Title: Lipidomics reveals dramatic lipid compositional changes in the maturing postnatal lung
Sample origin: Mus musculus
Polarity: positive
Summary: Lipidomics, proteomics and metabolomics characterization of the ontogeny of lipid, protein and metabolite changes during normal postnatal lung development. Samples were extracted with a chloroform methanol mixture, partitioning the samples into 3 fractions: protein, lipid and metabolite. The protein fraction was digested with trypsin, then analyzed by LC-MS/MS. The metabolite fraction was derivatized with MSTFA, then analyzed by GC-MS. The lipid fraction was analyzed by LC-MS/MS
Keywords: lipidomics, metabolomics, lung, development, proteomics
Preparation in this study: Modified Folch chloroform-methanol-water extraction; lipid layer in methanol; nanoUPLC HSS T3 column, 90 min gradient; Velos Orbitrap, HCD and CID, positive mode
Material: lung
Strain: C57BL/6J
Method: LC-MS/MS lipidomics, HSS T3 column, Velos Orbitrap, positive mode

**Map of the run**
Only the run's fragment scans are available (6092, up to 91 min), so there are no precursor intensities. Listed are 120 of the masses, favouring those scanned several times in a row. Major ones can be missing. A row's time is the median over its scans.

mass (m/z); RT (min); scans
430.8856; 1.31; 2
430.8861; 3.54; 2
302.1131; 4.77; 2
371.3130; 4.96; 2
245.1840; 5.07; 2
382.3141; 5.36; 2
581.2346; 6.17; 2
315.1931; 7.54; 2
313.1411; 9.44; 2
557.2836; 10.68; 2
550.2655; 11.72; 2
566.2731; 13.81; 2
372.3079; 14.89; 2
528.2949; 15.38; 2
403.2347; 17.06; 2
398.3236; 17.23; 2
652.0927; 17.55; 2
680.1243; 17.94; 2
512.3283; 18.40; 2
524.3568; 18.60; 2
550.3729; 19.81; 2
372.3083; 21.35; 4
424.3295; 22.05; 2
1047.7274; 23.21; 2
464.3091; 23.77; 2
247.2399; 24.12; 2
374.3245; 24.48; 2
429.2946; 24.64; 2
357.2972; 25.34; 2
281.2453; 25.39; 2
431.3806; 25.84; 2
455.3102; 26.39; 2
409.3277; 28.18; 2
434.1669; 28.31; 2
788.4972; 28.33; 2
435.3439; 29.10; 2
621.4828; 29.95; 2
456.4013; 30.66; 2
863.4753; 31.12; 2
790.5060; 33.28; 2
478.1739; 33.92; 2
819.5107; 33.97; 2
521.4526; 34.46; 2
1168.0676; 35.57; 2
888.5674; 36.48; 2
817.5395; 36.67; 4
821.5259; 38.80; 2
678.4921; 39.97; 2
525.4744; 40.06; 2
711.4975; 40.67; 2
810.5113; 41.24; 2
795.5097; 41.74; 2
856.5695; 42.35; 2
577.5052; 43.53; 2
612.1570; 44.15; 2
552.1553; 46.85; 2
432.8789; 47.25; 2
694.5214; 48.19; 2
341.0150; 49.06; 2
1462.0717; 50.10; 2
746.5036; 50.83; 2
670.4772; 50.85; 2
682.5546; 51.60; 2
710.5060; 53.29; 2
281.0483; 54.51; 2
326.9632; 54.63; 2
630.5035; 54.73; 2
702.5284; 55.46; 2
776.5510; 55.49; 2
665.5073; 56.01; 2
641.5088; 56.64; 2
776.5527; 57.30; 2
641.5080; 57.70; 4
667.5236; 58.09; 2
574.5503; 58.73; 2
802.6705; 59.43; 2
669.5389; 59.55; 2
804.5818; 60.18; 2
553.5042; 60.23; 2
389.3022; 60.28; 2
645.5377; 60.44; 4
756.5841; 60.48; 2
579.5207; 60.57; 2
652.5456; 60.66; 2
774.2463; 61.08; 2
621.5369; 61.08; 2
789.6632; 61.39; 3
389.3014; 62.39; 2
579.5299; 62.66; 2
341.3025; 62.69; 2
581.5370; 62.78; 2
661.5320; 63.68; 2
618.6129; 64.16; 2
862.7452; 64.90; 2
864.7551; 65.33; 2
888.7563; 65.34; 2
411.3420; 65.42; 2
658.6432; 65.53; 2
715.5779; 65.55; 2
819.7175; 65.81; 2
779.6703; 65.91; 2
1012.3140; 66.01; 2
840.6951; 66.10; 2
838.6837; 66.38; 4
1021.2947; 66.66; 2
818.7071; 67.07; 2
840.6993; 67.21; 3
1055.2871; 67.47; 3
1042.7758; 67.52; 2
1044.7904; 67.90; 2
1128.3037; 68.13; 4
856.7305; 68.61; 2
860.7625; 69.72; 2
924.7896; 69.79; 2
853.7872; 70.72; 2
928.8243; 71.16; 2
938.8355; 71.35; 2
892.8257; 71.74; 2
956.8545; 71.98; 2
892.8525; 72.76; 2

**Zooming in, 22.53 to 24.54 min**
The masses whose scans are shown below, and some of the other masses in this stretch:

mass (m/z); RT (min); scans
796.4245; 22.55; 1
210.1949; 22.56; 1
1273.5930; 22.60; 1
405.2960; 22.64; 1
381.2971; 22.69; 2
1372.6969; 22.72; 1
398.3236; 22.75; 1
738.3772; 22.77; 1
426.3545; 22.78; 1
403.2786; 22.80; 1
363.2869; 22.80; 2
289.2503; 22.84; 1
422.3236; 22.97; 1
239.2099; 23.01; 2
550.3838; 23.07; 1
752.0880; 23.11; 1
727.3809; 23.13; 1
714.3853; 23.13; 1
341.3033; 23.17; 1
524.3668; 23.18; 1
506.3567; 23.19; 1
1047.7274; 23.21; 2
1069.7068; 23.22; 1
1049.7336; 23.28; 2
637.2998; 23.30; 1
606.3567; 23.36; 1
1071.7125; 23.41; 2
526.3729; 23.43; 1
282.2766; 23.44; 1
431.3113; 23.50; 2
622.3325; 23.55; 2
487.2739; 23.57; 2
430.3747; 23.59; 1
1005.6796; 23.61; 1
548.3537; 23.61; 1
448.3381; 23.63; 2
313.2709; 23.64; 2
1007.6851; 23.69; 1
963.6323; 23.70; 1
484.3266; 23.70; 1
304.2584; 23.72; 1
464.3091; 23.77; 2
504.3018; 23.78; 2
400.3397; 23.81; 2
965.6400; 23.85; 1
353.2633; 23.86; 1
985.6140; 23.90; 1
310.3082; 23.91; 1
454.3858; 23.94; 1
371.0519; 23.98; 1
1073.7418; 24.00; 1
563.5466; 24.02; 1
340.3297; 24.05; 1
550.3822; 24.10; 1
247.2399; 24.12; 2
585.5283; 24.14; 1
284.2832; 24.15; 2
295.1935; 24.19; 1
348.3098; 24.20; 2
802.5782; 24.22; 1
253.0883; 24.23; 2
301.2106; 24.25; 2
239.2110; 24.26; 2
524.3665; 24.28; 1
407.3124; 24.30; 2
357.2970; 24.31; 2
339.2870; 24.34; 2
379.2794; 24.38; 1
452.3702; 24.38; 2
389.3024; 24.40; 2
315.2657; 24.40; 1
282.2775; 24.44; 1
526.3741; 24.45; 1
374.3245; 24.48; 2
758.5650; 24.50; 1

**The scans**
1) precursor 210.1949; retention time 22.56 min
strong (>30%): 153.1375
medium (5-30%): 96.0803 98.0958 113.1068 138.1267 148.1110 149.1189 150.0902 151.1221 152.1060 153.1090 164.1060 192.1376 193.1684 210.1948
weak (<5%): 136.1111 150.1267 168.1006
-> Likely formula C12H23N3 ([M+H]+, ion C12H24N3+). Estimated probability 0.83.
Peak formulas, by exact mass: 210.1948 C12H24N3+ (precursor) | 193.1684 C12H21N2+ | 153.1375 C9H17N2+ | 151.1221 C9H15N2+ | 150.1267 C10H16N+ | 149.1189 C10H15N+• | 138.1267 C9H16N+ | 136.1111 C9H14N+ | 113.1068 C6H13N2+ | 98.0958 C6H12N+ | 96.0803 C6H10N+

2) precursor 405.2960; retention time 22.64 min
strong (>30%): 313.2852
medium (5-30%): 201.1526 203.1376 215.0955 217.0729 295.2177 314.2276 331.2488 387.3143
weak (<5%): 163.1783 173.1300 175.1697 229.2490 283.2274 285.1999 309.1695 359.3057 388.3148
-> The ion is C25H41O4+. This scan alone may not settle the call. Much of the strong signal is not assigned to this ion.

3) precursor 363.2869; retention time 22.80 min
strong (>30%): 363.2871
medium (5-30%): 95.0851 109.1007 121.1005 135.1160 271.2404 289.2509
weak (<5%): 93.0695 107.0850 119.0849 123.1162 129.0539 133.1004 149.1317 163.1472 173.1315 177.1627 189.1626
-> The ion is C23H39O3+. Estimated probability 1.00. Class: Glycerolipids.
Peak formulas, by exact mass: 363.2871 C23H39O3+ (precursor) | 289.2509 C20H33O+ | 271.2404 C20H31+ | 189.1626 C14H21+ | 177.1627 C13H21+ | 173.1315 C13H17+ | 163.1472 C12H19+ | 149.1317 C11H17+ | 135.1160 C10H15+ | 133.1004 C10H13+ | 129.0539 C6H9O3+ | 123.1162 C9H15+ | 121.1005 C9H13+ | 119.0849 C9H11+ | 109.1007 C8H13+ | 107.0850 C8H11+ | 95.0851 C7H11+ | 93.0695 C7H9+

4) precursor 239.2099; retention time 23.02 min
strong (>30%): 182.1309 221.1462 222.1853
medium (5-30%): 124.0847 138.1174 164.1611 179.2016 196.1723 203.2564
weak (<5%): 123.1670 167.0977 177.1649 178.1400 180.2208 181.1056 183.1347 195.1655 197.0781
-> The ion is C14H27N2O+. This scan alone may not settle the call. Much of the strong signal is not assigned to this ion.

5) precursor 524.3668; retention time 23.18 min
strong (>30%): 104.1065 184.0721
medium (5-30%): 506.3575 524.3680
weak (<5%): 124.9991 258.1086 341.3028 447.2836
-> Level 3: LPC 18:0 | C26H54NO7P | [M+H]+. Branching and the place of the chain on the backbone are not determined.
Peak formulas, by exact mass: 524.3680 C26H55NO7P+ (precursor) | 506.3575 C26H53NO6P+ | 184.0721 C5H15NO4P+ | 104.1065 C5H14NO+

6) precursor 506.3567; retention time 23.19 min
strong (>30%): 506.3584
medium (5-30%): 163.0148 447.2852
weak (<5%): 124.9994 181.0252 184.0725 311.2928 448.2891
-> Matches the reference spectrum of LPC O-18:2: C26H52NO6P, ion [M+H]+. Double-bond position and branching are not determined.
Peak formulas, by exact mass: 506.3584 C26H53NO6P+ (precursor) | 447.2852 C23H44O6P+ | 184.0725 C5H15NO4P+ | 181.0252 C5H10O5P+ | 163.0148 C5H8O4P+ | 124.9994 C2H6O4P+

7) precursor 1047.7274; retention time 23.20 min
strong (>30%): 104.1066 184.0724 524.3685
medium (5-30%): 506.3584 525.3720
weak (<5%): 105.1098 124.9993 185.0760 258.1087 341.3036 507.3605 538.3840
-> The ion is C52H109N2O14P2+. Estimated probability 0.99. Class: Glycerophospholipids.
Peak formulas, by exact mass: 184.0724 C5H15NO4P+ | 104.1066 C5H14NO+

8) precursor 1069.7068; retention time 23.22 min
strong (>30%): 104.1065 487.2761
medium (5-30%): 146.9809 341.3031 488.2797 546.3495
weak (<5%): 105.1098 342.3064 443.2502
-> The ion is C52H108N2NaO14P2+. Estimated probability 0.99. Class: Glycerophospholipids.
Peak formulas, by exact mass: 146.9809 C2H5NaO4P+ | 104.1065 C5H14NO+

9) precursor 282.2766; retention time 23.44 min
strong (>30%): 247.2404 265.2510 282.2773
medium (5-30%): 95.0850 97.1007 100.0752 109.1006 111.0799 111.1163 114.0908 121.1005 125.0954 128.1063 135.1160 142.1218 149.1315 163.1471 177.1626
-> FA 18:1 amide, C18H35NO, [M+H]+ (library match). Double-bond position and branching are not determined.
Peak formulas, by exact mass: 282.2773 C18H36NO+ (precursor) | 265.2510 C18H33O+ | 247.2404 C18H31+ | 149.1315 C11H17+ | 142.1218 C8H16NO+ | 135.1160 C10H15+ | 128.1063 C7H14NO+ | 125.0954 C8H13O+ | 121.1005 C9H13+ | 114.0908 C6H12NO+ | 111.1163 C8H15+ | 111.0799 C7H11O+ | 109.1006 C8H13+ | 100.0752 C5H10NO+ | 97.1007 C7H13+ | 95.0850 C7H11+

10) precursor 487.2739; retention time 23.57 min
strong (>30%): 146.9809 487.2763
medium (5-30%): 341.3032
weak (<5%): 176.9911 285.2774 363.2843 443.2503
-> Likely formula C23H45O7P ([M+Na]+, ion C23H45NaO7P+). Estimated probability 0.90. Class: Glycerophospholipids.
Chance of each structure for C23H45O7P [M+Na]+: CCCCCCCCCCCCCCCCCC(=O)OCC(O)COP1(=O)OCCO1 (in silico) 19% | none of these 81%
Peak formulas, by exact mass: 487.2763 C23H45NaO7P+ (precursor) | 443.2503 C21H41NaO6P+ | 341.3032 C21H41O3+ | 146.9809 C2H5NaO4P+

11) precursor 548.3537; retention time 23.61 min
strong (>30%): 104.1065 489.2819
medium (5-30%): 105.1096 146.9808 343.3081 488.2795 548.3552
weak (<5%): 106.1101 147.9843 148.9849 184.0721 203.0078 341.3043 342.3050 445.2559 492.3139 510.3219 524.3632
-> Precursor loses C3H9N to 489.2819. Fragments with one fitting formula: 104.1065 C5H14NO+.

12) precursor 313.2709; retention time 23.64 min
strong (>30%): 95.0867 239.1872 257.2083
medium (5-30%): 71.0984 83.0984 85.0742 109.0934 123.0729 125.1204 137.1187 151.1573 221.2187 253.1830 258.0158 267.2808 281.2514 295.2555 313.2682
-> Tentative composition C19H37O3+. Much of the strong signal is not assigned to this ion.

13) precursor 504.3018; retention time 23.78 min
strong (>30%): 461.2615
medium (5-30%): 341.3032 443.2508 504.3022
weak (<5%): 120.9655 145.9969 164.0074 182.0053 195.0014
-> Lipid LPE 18:0 (C23H48NO7P, [M+Na]+), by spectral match. Branching and the place of the chain on the backbone are not determined. Class: lysophosphatidylethanolamine.
Peak formulas, by exact mass: 504.3022 C23H48NNaO7P+ (precursor) | 461.2615 C21H43NaO7P+ | 443.2508 C21H41NaO6P+ | 341.3032 C21H41O3+ | 195.0014 C3H9NaO6P+ | 164.0074 C2H8NNaO4P+ | 145.9969 C2H6NNaO3P+

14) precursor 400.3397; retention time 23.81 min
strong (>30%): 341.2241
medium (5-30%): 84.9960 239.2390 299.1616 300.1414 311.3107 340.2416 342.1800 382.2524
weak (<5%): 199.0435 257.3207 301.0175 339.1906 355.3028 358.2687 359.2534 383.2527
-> The ion is C23H46NO4+. This scan alone may not settle the call. Much of the strong signal is not assigned to this ion.

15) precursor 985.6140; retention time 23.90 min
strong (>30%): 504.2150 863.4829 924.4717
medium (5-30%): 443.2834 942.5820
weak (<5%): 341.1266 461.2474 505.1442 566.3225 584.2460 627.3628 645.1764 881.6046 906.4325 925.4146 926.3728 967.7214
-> Tentative composition C46H96N2NaO14P2+. Another ion of the same compound would help confirm this. Much of the strong signal is not assigned to this ion.

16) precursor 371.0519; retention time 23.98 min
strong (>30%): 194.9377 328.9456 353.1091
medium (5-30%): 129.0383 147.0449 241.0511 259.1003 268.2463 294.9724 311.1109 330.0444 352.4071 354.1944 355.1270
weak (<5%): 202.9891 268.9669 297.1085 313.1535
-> Reads as metal adduct ion. This scan alone may not settle the call. Estimated probability 0.73.

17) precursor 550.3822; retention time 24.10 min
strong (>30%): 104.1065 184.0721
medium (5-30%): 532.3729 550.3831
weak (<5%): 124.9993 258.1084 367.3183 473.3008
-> Lipid: LPC 20:1 (C28H56NO7P, [M+H]+). Double-bond position and branching are not determined.
Peak formulas, by exact mass: 550.3831 C28H57NO7P+ (precursor) | 532.3729 C28H55NO6P+ | 184.0721 C5H15NO4P+ | 104.1065 C5H14NO+

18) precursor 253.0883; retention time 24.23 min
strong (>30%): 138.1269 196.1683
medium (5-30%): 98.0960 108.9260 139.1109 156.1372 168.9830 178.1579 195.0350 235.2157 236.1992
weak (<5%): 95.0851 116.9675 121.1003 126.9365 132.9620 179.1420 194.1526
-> Fragments with one fitting formula: 139.1109 C9H15O+.

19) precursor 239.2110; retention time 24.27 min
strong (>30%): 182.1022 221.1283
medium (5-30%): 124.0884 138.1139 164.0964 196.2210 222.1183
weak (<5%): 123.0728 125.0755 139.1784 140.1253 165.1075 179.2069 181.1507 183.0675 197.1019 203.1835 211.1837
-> The ion is C14H27N2O+. This scan alone may not settle the call. Much of the strong signal is not assigned to this ion.

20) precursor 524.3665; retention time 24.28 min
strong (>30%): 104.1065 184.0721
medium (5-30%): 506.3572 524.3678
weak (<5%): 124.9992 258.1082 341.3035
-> lysophosphatidylcholine; LPC 18:0; C26H54NO7P; [M+H]+. The spectrum gives chain length, not branching or attachment site.
Peak formulas, by exact mass: 524.3678 C26H55NO7P+ (precursor) | 506.3572 C26H53NO6P+ | 184.0721 C5H15NO4P+ | 104.1065 C5H14NO+

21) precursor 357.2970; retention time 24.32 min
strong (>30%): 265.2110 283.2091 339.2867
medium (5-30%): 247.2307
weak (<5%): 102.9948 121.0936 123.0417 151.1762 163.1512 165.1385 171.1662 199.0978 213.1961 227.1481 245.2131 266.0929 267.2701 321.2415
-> The ion is C21H41O4+. This scan alone may not settle the call. Much of the strong signal is not assigned to this ion.

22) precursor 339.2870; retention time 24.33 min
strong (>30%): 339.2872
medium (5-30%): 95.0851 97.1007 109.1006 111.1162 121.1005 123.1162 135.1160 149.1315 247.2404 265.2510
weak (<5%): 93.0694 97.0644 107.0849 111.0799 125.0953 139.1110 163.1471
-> The ion is C21H39O3+. Estimated probability 1.00.
Peak formulas, by exact mass: 339.2872 C21H39O3+ (precursor) | 265.2510 C18H33O+ | 247.2404 C18H31+ | 163.1471 C12H19+ | 149.1315 C11H17+ | 139.1110 C9H15O+ | 135.1160 C10H15+ | 125.0953 C8H13O+ | 123.1162 C9H15+ | 121.1005 C9H13+ | 111.1162 C8H15+ | 111.0799 C7H11O+ | 109.1006 C8H13+ | 107.0849 C8H11+ | 97.1007 C7H13+ | 97.0644 C6H9O+ | 95.0851 C7H11+ | 93.0694 C7H9+

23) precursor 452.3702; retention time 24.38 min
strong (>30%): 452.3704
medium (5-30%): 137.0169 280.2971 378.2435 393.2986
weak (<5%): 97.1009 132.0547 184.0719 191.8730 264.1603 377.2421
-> Precursor loses C3H9N to 393.2986. Fragments with one fitting formula: 132.0547 C7H6N3+, 97.1009 C7H13+.

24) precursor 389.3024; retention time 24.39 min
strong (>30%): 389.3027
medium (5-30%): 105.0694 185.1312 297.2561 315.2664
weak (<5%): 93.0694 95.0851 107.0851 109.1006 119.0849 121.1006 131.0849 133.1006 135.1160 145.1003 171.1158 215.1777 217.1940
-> The ion is C25H41O3+. Estimated probability 1.00.
Peak formulas, by exact mass: 389.3027 C25H41O3+ (precursor) | 315.2664 C22H35O+ | 297.2561 C22H33+ | 217.1940 C16H25+ | 215.1777 C16H23+ | 185.1312 C14H17+ | 171.1158 C13H15+ | 145.1003 C11H13+ | 135.1160 C10H15+ | 133.1006 C10H13+ | 131.0849 C10H11+ | 121.1006 C9H13+ | 119.0849 C9H11+ | 109.1006 C8H13+ | 107.0851 C8H11+ | 105.0694 C8H9+ | 95.0851 C7H11+ | 93.0694 C7H9+

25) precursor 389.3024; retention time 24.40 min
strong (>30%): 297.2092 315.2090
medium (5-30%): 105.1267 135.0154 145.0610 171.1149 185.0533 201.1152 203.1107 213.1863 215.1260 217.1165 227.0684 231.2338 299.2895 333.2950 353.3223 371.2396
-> The ion is C25H41O3+. This scan alone may not settle the call. Much of the strong signal is not assigned to this ion.

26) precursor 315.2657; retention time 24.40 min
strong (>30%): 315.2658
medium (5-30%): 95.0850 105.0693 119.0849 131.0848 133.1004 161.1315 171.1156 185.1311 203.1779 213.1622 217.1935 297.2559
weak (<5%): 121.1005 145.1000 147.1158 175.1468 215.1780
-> The ion is C22H35O+. Estimated probability 1.00.
Peak formulas, by exact mass: 315.2658 C22H35O+ (precursor) | 297.2559 C22H33+ | 217.1935 C16H25+ | 215.1780 C16H23+ | 213.1622 C16H21+ | 203.1779 C15H23+ | 185.1311 C14H17+ | 175.1468 C13H19+ | 171.1156 C13H15+ | 161.1315 C12H17+ | 147.1158 C11H15+ | 145.1000 C11H13+ | 133.1004 C10H13+ | 131.0848 C10H11+ | 121.1005 C9H13+ | 119.0849 C9H11+ | 105.0693 C8H9+ | 95.0850 C7H11+

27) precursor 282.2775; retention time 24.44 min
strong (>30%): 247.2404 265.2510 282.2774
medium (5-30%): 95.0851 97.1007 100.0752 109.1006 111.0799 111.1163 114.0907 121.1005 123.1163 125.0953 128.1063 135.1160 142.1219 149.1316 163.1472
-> A weak lead: FA 18:1 amide, C18H35NO, [M+H]+. Estimated probability 0.61.
Peak formulas, by exact mass: 282.2774 C18H36NO+ (precursor) | 265.2510 C18H33O+ | 247.2404 C18H31+ | 149.1316 C11H17+ | 142.1219 C8H16NO+ | 135.1160 C10H15+ | 128.1063 C7H14NO+ | 125.0953 C8H13O+ | 123.1163 C9H15+ | 121.1005 C9H13+ | 114.0907 C6H12NO+ | 111.1163 C8H15+ | 111.0799 C7H11O+ | 109.1006 C8H13+ | 100.0752 C5H10NO+ | 97.1007 C7H13+ | 95.0851 C7H11+

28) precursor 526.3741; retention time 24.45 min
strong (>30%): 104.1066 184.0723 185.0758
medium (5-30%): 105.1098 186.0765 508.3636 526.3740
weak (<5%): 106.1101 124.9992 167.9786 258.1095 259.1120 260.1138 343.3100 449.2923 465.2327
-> Tentative composition C26H55NO7P+. Estimated probability 0.88. Class: Glycerophospholipids. What was isolated is the M+2 isotope of that ion.

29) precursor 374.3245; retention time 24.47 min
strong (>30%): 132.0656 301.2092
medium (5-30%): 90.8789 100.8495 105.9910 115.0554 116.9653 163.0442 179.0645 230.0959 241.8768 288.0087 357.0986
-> Tentative composition C21H44NO4+. This scan alone may not settle the call.

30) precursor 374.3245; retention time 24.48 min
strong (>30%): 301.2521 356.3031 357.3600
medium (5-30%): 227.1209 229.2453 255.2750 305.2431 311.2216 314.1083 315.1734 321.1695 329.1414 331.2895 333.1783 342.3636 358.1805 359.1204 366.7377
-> Tentative composition C21H44NO4+. This scan alone may not settle the call. Much of the strong signal is not assigned to this ion.

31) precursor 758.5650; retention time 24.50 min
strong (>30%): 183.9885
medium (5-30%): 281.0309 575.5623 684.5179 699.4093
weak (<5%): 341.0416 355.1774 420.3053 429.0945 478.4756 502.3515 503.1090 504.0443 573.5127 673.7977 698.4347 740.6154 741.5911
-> Tentative composition C42H81NO8P+. This scan alone may not settle the call.

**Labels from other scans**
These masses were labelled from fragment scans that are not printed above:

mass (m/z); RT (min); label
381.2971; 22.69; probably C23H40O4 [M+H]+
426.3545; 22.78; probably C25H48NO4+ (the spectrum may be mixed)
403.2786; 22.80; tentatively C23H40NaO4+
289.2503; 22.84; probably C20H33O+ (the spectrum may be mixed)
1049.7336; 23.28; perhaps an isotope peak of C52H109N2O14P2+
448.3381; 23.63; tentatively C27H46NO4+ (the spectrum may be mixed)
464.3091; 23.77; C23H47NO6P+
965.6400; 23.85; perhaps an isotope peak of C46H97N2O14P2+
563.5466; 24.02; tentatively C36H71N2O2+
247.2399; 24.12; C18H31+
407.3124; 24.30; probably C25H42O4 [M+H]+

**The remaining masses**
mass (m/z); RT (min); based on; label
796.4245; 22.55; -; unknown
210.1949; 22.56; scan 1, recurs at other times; probably C12H23N3 [M+H]+ (perhaps background, or a peak's tail)
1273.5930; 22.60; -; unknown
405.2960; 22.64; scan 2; probably C25H41O4+ (the spectrum may be mixed)
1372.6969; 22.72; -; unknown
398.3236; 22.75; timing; probably [M+NH4]+ of the molecule that gives 381.2971 (C23H40O4)
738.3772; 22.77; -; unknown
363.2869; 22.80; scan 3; C23H39O3+
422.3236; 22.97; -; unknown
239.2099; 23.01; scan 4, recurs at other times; probably C14H27N2O+ (the spectrum may be mixed) (perhaps background, or a peak's tail)
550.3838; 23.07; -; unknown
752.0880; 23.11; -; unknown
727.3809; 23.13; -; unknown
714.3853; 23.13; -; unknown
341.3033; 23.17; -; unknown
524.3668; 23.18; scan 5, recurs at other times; LPC 18:0, C26H54NO7P [M+H]+ (perhaps background, or a peak's tail)
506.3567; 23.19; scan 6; putatively LPC O-18:2, C26H52NO6P [M+H]+
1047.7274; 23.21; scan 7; C52H109N2O14P2+
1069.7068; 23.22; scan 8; C52H108N2NaO14P2+
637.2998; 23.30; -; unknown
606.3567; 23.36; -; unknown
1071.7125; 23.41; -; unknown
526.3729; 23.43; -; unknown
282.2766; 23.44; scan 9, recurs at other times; putatively FA 18:1 amide, C18H35NO [M+H]+, usually a lab contaminant (perhaps background, or a peak's tail)
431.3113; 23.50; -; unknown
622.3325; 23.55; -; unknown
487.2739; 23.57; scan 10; probably C23H45O7P [M+Na]+
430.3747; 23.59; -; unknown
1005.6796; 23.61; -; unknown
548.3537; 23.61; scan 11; unknown
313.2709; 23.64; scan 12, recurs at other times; tentatively C19H37O3+ (the spectrum may be mixed) (perhaps background, or a peak's tail)
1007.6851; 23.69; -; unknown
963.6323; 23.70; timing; probably [2M+H]+ of the molecule that gives 504.3018 (putatively LPE 18:0)
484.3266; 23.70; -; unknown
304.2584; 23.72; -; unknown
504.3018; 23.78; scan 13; putatively LPE 18:0, C23H48NO7P [M+Na]+
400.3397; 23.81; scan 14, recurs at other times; probably C23H46NO4+ (the spectrum may be mixed) (perhaps background, or a peak's tail)
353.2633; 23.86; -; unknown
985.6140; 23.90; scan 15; tentatively C46H96N2NaO14P2+ (the spectrum may be mixed)
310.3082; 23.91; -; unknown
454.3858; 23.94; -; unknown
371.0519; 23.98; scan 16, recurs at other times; probably a metal adduct ion (perhaps background, or a peak's tail)
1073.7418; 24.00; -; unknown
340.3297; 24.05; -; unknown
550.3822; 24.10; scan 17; LPC 20:1, C28H56NO7P [M+H]+
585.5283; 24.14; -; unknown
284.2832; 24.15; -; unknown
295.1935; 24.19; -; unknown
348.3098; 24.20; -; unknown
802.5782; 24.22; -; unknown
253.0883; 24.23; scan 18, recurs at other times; unknown (perhaps background, or a peak's tail)
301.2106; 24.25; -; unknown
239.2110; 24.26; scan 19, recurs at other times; probably C14H27N2O+ (the spectrum may be mixed) (perhaps background, or a peak's tail)
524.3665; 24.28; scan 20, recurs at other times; LPC 18:0, C26H54NO7P [M+H]+ (perhaps background, or a peak's tail)
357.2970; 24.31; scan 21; probably C21H41O4+ (the spectrum may be mixed)
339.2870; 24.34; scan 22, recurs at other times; C21H39O3+ (perhaps background, or a peak's tail)
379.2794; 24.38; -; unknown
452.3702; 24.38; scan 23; unknown
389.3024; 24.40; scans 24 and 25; C25H41O3+
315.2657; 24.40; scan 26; C22H35O+
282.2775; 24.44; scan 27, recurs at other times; tentatively FA 18:1 amide, C18H35NO [M+H]+, usually a lab contaminant (perhaps background, or a peak's tail)
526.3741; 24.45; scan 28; perhaps an isotope peak of C26H55NO7P+
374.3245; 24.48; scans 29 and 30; tentatively C21H44NO4+
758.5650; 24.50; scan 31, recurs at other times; tentatively C42H81NO8P+ (perhaps background, or a peak's tail)

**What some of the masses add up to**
- At 22.69 min, 2 masses probably come from one molecule, C23H40O4: 381.2971 [M+H]+ and 398.3236 [M+NH4]+.
- At 23.78 min, 2 masses probably come from one molecule, putatively LPE 18:0 (C23H48NO7P): 504.3018 [M+Na]+ and 963.6323 [2M+H]+.